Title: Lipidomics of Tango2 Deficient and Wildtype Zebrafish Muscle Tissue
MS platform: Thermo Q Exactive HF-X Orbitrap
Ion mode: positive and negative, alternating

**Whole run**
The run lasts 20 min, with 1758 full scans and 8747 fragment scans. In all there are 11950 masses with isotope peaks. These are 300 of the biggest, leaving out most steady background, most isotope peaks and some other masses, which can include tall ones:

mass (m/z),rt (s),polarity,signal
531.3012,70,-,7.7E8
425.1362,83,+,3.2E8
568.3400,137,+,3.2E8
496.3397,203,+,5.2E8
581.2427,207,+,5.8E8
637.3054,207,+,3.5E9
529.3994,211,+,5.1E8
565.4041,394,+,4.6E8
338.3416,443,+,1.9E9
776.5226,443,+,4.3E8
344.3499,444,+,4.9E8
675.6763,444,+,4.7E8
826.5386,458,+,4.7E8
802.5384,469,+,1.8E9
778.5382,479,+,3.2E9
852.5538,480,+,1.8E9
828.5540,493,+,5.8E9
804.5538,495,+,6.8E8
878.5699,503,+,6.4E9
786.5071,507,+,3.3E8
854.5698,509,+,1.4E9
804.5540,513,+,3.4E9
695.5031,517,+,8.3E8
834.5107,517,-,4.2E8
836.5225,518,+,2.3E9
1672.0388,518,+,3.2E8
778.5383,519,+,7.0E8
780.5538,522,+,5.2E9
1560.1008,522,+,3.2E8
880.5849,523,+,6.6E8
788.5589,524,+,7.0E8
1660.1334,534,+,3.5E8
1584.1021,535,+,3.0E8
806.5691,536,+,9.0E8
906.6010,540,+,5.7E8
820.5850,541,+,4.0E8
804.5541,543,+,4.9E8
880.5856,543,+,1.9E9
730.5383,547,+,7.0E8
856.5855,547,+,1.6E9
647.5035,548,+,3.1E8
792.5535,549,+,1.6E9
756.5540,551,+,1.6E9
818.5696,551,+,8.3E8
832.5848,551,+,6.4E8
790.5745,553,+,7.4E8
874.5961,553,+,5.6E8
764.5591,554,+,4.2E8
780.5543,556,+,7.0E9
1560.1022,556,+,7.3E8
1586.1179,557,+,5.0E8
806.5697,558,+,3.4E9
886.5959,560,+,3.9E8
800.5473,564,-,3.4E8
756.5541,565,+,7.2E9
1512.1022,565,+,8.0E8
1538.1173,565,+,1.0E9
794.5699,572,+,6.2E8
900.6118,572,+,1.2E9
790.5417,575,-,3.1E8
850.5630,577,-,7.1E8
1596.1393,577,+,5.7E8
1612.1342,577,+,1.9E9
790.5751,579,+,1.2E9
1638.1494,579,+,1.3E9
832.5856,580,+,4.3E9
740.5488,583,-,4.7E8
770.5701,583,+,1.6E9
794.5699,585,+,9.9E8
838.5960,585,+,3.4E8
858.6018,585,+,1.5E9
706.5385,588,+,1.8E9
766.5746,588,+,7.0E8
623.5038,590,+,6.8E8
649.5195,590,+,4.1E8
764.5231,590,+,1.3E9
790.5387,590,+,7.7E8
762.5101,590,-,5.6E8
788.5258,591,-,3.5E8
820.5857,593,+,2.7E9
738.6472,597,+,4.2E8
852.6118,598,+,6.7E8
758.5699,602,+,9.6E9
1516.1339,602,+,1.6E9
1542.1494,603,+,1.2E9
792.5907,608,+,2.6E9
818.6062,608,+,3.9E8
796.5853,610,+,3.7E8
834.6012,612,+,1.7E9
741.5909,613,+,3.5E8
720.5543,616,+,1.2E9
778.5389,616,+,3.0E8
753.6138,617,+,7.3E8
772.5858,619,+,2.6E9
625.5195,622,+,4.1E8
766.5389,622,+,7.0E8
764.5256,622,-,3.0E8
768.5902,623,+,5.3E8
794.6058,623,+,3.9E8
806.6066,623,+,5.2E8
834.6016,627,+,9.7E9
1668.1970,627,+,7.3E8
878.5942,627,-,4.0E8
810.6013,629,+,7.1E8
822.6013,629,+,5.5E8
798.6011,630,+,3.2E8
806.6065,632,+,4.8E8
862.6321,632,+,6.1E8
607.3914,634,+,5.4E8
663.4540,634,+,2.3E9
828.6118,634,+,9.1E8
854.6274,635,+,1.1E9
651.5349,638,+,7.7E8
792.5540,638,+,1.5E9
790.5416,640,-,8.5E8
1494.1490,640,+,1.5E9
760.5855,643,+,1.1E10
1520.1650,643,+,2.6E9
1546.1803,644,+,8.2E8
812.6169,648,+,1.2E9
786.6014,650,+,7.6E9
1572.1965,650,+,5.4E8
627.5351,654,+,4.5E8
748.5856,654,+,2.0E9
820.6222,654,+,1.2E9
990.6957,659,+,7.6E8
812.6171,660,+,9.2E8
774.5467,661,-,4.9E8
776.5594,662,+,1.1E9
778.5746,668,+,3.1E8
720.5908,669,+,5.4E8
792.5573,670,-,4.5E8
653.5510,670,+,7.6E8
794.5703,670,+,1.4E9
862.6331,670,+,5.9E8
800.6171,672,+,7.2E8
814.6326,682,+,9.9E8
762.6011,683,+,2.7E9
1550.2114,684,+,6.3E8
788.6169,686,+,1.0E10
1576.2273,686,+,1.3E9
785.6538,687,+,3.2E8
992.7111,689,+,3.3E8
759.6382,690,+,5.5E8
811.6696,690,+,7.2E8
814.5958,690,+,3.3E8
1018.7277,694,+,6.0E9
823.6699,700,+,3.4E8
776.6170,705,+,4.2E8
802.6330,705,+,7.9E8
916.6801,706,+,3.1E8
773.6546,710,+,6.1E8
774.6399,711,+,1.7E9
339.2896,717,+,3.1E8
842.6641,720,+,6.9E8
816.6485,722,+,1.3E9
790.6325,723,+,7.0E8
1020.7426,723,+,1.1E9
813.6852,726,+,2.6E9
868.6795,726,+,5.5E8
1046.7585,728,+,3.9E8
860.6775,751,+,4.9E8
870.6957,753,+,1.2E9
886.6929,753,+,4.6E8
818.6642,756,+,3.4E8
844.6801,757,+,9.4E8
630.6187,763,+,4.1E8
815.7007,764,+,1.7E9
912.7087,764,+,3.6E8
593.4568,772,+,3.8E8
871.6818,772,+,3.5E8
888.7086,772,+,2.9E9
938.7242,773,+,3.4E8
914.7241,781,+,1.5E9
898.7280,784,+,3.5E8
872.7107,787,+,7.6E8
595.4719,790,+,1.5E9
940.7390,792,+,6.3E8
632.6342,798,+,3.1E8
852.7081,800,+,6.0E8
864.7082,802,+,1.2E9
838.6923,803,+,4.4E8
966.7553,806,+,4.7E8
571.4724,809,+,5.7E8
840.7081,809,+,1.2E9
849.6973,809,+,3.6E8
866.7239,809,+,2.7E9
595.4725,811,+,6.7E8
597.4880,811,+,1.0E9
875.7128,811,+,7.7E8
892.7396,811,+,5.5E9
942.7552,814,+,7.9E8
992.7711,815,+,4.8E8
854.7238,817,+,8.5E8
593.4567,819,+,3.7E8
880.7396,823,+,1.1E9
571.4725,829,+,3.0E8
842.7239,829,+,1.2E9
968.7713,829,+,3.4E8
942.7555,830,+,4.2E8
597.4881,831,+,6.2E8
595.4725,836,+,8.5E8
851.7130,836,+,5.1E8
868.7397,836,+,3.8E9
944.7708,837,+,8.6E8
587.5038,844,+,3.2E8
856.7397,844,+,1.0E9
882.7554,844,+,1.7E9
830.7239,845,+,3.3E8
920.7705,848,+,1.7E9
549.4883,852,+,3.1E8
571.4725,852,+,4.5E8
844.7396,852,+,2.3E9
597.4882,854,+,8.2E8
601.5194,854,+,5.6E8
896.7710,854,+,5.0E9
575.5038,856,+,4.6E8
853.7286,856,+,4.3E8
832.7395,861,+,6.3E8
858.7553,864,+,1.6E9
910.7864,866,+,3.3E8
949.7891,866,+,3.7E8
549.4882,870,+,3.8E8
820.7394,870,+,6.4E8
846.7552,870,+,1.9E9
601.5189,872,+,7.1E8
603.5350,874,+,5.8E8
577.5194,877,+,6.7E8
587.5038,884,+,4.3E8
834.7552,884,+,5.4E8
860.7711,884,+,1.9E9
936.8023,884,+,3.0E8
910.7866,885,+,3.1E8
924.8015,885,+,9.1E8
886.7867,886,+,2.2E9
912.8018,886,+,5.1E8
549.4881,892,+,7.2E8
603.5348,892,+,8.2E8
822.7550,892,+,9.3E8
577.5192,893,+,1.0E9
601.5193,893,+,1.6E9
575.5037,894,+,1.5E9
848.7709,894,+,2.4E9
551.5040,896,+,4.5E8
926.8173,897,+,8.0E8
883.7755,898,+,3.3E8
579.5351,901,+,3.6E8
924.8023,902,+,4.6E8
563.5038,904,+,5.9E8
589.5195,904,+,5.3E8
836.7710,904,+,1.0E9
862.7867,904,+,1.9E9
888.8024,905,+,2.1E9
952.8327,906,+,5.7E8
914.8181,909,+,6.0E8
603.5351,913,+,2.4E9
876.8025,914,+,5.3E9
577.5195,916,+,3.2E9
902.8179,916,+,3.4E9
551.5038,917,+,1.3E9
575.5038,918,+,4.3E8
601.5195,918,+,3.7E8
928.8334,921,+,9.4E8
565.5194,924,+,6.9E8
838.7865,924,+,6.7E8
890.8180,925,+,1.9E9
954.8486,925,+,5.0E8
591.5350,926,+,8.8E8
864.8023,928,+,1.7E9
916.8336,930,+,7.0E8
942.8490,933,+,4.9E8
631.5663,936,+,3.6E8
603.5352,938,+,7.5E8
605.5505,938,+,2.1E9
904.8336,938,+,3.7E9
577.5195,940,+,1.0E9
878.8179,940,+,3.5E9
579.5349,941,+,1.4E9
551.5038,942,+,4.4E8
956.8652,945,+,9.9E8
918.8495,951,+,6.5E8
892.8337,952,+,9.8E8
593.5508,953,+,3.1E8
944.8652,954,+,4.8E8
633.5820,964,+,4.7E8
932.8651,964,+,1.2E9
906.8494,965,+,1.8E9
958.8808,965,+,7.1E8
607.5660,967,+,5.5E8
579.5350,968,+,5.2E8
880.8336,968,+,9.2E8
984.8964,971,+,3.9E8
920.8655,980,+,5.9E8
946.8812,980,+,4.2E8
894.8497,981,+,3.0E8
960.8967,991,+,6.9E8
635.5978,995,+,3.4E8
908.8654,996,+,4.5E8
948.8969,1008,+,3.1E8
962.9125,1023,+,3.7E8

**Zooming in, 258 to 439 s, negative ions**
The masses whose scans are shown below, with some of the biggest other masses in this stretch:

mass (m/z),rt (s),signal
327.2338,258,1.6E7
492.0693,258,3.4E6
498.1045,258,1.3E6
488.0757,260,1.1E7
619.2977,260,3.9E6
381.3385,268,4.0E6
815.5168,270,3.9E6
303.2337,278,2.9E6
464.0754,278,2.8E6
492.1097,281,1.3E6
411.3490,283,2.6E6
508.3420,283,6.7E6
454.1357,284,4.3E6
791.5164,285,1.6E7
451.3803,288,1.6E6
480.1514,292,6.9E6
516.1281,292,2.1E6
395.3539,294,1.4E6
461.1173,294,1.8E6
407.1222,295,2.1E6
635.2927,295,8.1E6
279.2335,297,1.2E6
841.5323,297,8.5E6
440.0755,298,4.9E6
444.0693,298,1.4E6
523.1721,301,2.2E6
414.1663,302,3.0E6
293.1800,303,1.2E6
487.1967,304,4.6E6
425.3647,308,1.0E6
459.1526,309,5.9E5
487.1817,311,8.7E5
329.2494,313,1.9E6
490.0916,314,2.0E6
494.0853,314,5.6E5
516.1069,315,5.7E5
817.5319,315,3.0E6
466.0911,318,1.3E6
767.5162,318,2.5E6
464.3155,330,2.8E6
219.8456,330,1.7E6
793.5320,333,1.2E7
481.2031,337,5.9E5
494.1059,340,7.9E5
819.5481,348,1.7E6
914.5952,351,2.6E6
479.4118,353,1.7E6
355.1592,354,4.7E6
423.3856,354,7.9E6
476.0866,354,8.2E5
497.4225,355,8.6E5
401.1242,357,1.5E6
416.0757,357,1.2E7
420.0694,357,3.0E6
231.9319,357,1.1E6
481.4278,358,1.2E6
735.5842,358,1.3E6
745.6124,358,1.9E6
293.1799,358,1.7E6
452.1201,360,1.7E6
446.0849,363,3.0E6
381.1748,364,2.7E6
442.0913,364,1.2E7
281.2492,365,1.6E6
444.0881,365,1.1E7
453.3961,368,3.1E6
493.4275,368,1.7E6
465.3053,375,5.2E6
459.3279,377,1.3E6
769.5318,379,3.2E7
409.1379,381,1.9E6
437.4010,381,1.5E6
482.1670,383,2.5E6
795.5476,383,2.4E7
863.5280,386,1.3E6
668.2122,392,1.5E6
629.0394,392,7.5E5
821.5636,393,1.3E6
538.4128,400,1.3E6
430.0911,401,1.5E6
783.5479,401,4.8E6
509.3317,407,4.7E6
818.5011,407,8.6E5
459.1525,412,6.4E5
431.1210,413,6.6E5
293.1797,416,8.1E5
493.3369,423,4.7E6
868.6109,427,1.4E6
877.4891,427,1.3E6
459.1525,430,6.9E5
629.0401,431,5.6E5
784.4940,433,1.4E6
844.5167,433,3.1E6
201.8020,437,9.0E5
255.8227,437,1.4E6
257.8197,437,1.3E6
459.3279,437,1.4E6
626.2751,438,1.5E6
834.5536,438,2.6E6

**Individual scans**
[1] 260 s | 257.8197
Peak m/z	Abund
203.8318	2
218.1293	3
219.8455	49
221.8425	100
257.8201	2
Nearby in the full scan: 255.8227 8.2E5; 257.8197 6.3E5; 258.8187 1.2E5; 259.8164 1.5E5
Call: Likely inorganic or metal-containing ion. Confidence 0.80.

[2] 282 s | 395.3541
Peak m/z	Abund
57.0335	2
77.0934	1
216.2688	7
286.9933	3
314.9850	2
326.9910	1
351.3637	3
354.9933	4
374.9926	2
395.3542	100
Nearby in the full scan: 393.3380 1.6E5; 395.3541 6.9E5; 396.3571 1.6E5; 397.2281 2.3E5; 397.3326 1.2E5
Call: Ion formula probably C25H47O3-. A better scan would help confirm this.

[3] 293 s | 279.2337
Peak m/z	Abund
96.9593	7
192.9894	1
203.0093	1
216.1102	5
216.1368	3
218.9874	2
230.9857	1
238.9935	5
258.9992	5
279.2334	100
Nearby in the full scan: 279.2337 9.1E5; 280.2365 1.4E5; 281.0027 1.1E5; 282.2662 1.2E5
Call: Ion formula probably C18H31O2-.

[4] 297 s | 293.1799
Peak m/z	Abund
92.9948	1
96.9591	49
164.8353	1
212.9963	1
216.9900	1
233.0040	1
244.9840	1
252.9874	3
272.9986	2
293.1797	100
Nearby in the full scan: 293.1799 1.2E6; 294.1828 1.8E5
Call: Ion C14H29O4S-, likely [M-H]- of C14H30O4S; structure open.

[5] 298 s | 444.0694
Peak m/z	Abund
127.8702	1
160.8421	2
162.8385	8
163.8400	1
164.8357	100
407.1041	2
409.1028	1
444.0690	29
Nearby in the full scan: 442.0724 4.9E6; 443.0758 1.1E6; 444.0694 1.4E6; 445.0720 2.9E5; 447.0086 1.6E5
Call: Likely inorganic or metal-containing ion. Confidence 0.80.

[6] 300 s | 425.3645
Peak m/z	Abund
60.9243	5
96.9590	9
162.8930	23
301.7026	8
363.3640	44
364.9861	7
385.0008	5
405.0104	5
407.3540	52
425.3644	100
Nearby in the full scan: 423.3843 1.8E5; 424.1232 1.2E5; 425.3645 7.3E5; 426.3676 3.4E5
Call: Ion formula C26H49O4-; adduct and structure open. Confidence 0.93. Class: Fatty Acyls.
Candidates for C26H50O4 [M-H]-, with the chance of each: Hexacosanedioate, O=C(O)CCCCCCCCCCCCCCCCCCCCCCCCC(=O)O: 0.10; 2-icosan-2-ylhexanedioic acid, CCCCCCCCCCCCCCCCCCC(C)C(CCCC(=O)O)C(=O)O: 0.03; 2-(16-methylheptadecyl)octanedioic acid, CC(C)CCCCCCCCCCCCCCCC(CCCCCC(=O)O)C(=O)O: 0.03; not listed: 0.84
Fragment ions: m/z 425.3644 C26H49O4- (precursor); m/z 407.3540 C26H47O3-; m/z 363.3640 C25H47O-

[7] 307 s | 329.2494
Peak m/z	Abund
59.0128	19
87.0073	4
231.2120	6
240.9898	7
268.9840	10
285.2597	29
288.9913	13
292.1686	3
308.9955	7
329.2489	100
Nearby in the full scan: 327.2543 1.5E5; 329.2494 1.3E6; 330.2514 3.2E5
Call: Likely the lipid FA 22:5 (C22H34O2, [M-H]-).

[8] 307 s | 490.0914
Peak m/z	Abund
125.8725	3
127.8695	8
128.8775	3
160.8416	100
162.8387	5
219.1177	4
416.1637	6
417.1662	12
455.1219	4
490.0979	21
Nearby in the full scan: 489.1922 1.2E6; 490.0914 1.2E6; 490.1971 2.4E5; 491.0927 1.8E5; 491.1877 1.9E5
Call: Likely inorganic or metal-containing ion. Confidence 0.80.

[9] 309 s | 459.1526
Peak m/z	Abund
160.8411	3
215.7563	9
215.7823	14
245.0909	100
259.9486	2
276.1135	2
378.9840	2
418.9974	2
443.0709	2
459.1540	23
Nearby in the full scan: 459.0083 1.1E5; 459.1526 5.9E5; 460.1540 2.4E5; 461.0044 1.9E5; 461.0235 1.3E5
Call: Ranked ion formulas (unconfirmed): C21H23N4O8-, score 0.22.

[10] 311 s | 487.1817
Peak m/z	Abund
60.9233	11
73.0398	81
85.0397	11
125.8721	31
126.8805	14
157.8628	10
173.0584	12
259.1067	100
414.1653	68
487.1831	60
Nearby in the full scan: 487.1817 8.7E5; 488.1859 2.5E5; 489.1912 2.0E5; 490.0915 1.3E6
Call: No annotation.

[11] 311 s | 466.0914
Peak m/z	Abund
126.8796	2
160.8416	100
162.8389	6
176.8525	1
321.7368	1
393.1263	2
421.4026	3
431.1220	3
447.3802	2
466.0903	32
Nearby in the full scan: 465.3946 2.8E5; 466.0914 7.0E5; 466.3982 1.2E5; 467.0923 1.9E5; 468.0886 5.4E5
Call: Likely inorganic or metal-containing ion. Confidence 0.80.

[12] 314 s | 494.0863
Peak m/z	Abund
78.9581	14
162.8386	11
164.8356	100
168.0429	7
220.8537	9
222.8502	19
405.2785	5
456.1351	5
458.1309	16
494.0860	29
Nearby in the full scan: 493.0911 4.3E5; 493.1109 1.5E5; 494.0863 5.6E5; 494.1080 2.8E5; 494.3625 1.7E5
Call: Likely inorganic or metal-containing ion. Confidence 0.80.

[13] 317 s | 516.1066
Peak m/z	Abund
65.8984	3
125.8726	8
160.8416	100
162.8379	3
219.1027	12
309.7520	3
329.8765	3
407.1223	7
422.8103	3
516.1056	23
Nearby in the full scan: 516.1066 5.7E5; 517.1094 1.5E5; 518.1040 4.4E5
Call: Likely inorganic or metal-containing ion. Confidence 0.80.

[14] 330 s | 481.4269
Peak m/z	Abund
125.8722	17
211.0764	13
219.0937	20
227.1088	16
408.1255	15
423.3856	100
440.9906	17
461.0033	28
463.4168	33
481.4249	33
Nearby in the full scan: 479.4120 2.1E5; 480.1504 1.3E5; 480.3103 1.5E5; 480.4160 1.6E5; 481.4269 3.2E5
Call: Ion formula probably C30H57O4-.

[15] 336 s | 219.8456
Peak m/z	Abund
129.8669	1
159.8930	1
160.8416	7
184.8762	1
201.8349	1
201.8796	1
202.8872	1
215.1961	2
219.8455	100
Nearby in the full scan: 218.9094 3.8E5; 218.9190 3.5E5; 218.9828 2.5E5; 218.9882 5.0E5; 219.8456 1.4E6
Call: Likely inorganic or metal-containing ion. Confidence 0.80.

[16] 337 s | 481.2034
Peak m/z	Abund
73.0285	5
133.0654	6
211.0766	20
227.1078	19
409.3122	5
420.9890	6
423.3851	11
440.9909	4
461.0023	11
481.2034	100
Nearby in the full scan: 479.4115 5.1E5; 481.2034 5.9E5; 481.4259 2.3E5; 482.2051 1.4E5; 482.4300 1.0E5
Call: [M-H]- of C31H30O5; a weak lead is bis[4-[2-(4-hydroxyphenyl)propan-2-yl]phenyl] carbonate, CC(C)(c1ccc(O)cc1)c1ccc(OC(=O)Oc2ccc(C(C)(C)c3ccc(O)cc3)cc2)cc1 or something close to it.

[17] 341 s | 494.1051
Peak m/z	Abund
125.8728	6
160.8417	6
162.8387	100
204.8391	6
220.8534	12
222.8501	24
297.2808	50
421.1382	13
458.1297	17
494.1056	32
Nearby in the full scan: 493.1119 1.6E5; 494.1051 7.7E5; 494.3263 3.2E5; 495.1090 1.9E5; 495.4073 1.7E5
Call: Likely inorganic or metal-containing ion. Confidence 0.80.

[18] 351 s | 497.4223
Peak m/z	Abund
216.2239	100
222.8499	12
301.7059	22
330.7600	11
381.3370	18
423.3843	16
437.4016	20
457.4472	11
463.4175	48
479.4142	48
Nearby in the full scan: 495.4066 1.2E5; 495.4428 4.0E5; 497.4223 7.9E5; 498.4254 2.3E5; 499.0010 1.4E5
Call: Ion formula probably C30H57O5-. Much of the strong signal is not assigned to this ion.

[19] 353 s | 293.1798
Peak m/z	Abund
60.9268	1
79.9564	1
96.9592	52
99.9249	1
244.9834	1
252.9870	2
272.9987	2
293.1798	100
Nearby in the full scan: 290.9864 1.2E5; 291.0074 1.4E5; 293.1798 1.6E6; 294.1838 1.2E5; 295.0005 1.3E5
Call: Ion C14H29O4S-, likely [M-H]- of C14H30O4S; structure open.

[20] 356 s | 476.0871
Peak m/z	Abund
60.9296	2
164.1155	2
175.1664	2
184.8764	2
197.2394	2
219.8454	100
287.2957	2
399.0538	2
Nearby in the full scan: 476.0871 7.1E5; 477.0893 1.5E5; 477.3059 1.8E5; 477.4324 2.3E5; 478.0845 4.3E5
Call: Likely inorganic or metal-containing ion. Confidence 0.65.

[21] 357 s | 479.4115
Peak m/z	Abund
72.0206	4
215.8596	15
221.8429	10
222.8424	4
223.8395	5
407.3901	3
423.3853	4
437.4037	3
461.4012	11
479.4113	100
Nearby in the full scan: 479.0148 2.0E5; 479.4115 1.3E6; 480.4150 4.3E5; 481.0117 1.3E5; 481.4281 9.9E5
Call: Ion formula probably C30H55O4-.

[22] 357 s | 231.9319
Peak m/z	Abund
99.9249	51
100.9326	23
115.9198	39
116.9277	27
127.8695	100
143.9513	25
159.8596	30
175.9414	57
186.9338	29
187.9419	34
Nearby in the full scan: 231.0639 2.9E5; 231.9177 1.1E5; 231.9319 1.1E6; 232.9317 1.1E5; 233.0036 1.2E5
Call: Likely inorganic or metal-containing ion. Confidence 0.80.

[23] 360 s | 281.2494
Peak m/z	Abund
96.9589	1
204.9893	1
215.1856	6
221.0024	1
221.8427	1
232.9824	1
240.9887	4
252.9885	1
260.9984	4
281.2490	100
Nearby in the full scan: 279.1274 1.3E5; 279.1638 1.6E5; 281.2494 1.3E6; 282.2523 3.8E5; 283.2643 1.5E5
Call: Ion formula probably C18H33O2-.

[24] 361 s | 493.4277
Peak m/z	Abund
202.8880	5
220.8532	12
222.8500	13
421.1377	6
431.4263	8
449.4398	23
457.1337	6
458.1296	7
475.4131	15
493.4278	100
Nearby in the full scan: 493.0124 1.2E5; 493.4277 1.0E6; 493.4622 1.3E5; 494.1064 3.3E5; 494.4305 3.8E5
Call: A weak lead: FA 31:2;O2, C31H58O4, [M-H]-.

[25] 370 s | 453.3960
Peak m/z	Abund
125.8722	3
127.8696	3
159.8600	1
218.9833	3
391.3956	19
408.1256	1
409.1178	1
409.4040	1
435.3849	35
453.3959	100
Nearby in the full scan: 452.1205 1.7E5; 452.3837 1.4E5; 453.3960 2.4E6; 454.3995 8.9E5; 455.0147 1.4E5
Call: Ion C28H53O4-, likely [M-H]- of C28H54O4; structure open. Confidence 0.96. Class: Fatty Acyls.
Fragment ions: m/z 453.3959 C28H53O4- (precursor); m/z 435.3849 C28H51O3-; m/z 391.3956 C27H51O-

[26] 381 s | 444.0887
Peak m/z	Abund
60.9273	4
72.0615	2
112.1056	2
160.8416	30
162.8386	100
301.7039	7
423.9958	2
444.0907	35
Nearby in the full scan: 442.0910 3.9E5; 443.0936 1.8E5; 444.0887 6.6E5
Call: Likely inorganic or metal-containing ion. Confidence 0.65.

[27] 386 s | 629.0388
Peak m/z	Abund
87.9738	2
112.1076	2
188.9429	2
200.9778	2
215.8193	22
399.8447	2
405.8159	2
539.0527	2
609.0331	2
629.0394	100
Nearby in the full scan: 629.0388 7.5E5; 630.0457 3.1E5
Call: Likely inorganic or metal-containing ion. Confidence 0.65.

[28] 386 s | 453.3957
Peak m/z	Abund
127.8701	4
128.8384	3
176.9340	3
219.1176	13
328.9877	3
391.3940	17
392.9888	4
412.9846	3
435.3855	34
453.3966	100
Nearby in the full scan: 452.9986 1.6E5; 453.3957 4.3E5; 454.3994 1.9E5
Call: Ion formula probably C28H53O4-.

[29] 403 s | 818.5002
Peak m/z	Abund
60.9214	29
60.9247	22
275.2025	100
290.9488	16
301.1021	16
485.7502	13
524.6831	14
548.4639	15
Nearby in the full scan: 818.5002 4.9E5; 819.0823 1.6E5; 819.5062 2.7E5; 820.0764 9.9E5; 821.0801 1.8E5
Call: Ion formula probably C45H73NO10P-. Another ion of the same compound would help confirm this. Confidence 0.50.
Fragment ions: m/z 301.1021 C17H18O3P-; m/z 275.2025 C18H27O2-

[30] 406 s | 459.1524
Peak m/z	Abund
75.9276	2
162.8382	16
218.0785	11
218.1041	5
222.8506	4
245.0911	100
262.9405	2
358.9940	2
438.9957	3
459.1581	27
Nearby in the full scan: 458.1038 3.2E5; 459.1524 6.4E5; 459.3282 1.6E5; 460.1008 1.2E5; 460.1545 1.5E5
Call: Ranked ion formulas (unconfirmed): C21H23N4O8-, score 0.54. The first would be C21H24N4O8 as [M-H]-. If C21H23N4O8-: fragments: 245.0911 C8H13N4O5-, 218.1041 C9H16NO5-, 218.0785 C7H12N3O5-.

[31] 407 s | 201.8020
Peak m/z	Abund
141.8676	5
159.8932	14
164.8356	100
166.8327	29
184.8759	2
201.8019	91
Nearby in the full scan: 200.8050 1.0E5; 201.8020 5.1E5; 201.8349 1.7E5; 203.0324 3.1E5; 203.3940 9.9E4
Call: Likely inorganic or metal-containing ion. Confidence 0.80.

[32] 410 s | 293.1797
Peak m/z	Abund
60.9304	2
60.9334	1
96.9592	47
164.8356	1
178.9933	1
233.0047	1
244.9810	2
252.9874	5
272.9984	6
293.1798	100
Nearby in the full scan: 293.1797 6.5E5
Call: Ion C14H29O4S-, likely [M-H]- of C14H30O4S; structure open.

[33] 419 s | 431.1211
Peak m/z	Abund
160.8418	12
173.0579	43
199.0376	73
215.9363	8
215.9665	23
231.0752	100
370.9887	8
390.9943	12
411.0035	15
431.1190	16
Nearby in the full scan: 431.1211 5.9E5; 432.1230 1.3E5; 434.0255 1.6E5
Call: Ranked ion formulas (unconfirmed): C19H19N4O8-, score 0.52. The first would be C19H20N4O8 as [M-H]-. If C19H19N4O8-: fragment formulas: 231.0752 C7H11N4O5-, 199.0376 C7H7N2O5-, 173.0579 C6H9N2O4-.

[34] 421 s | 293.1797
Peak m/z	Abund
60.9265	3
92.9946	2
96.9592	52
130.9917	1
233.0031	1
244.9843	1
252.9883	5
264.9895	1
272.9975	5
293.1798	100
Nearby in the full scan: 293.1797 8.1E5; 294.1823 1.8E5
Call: Ion C14H29O4S-, likely [M-H]- of C14H30O4S; structure open.

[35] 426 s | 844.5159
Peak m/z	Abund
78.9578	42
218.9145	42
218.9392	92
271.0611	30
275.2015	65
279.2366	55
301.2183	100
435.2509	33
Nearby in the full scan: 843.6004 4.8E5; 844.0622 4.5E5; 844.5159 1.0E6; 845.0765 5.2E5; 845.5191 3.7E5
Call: Ion formula probably C47H75NO10P-. A better scan would help confirm this.

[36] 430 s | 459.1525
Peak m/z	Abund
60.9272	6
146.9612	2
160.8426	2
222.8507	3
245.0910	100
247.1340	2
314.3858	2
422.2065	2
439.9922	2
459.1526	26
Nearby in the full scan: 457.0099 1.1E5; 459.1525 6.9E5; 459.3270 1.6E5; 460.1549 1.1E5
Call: Ranked ion formulas (unconfirmed): C21H23N4O8-, score 0.20.

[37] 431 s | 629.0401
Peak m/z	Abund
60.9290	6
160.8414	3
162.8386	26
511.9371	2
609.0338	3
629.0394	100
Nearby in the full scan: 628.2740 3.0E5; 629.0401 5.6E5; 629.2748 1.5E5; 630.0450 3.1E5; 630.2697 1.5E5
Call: Likely inorganic or metal-containing ion. Confidence 0.80.

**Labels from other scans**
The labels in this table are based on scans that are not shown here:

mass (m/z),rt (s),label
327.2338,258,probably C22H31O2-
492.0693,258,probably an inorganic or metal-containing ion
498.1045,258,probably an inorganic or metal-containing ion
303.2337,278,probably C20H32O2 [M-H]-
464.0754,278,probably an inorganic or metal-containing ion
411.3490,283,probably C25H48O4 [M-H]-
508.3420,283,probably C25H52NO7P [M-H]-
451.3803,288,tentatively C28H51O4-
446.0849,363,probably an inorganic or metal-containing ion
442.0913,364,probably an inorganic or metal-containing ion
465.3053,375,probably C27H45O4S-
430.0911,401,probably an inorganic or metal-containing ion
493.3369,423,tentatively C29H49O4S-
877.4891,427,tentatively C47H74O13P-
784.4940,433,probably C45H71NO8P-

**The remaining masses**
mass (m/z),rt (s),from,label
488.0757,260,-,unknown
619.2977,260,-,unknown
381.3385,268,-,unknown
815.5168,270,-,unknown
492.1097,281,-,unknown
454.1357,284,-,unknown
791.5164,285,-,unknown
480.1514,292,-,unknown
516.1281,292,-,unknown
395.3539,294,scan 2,tentatively C25H47O3-
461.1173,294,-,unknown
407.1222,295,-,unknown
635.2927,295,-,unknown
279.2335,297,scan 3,tentatively C18H31O2-
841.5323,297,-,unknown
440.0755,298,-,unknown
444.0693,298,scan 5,probably an inorganic or metal-containing ion
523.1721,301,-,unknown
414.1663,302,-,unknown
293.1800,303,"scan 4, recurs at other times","probably C14H30O4S [M-H]- (perhaps background, or a peak's tail)"
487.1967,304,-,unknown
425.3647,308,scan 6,C26H49O4-
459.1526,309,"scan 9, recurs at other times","unknown (perhaps background, or a peak's tail)"
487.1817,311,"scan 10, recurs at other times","unknown (perhaps background, or a peak's tail)"
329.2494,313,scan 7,"likely FA 22:5, C22H34O2 [M-H]-"
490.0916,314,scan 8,probably an inorganic or metal-containing ion
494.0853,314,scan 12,probably an inorganic or metal-containing ion
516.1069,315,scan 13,probably an inorganic or metal-containing ion
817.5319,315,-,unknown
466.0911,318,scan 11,probably an inorganic or metal-containing ion
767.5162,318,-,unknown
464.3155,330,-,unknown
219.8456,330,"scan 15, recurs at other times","probably an inorganic or metal-containing ion (perhaps background, or a peak's tail)"
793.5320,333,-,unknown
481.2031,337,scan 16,"tentatively bis[4-[2-(4-hydroxyphenyl)propan-2-yl]phenyl] carbonate or an isomer, C31H30O5 [M-H]-, usually a lab contaminant"
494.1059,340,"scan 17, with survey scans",probably an isotope peak of 492.1093
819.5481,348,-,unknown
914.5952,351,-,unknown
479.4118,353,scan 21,tentatively C30H55O4-
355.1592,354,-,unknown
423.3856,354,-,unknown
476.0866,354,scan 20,probably an inorganic or metal-containing ion
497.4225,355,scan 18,tentatively C30H57O5- (the spectrum may be mixed)
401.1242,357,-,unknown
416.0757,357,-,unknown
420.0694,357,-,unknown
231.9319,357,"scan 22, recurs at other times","probably an inorganic or metal-containing ion (perhaps background, or a peak's tail)"
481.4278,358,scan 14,tentatively C30H57O4-
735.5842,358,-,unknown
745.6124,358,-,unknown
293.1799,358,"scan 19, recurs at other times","probably C14H30O4S [M-H]- (perhaps background, or a peak's tail)"
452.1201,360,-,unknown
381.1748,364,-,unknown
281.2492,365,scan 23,tentatively C18H33O2-
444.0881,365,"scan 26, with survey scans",probably an isotope peak of 442.0913
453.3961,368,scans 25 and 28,probably C28H54O4 [M-H]-
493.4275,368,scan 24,"tentatively FA 31:2;O2, C31H58O4 [M-H]-"
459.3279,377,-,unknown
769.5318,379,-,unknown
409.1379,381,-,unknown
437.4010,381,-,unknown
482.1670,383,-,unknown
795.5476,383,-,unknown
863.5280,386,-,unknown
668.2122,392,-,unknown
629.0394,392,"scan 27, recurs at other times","probably an inorganic or metal-containing ion (perhaps background, or a peak's tail)"
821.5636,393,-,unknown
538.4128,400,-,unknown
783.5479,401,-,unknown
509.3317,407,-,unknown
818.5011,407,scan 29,tentatively C45H73NO10P-
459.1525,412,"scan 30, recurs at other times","unknown (perhaps background, or a peak's tail)"
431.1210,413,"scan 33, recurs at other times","unknown (perhaps background, or a peak's tail)"
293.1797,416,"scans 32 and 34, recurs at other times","probably C14H30O4S [M-H]- (perhaps background, or a peak's tail)"
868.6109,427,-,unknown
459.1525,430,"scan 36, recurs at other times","unknown (perhaps background, or a peak's tail)"
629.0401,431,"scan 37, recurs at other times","probably an inorganic or metal-containing ion (perhaps background, or a peak's tail)"
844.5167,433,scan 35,tentatively C47H75NO10P-
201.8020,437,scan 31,probably an inorganic or metal-containing ion
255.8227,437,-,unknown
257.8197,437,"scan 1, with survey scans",probably an isotope peak of 255.8227
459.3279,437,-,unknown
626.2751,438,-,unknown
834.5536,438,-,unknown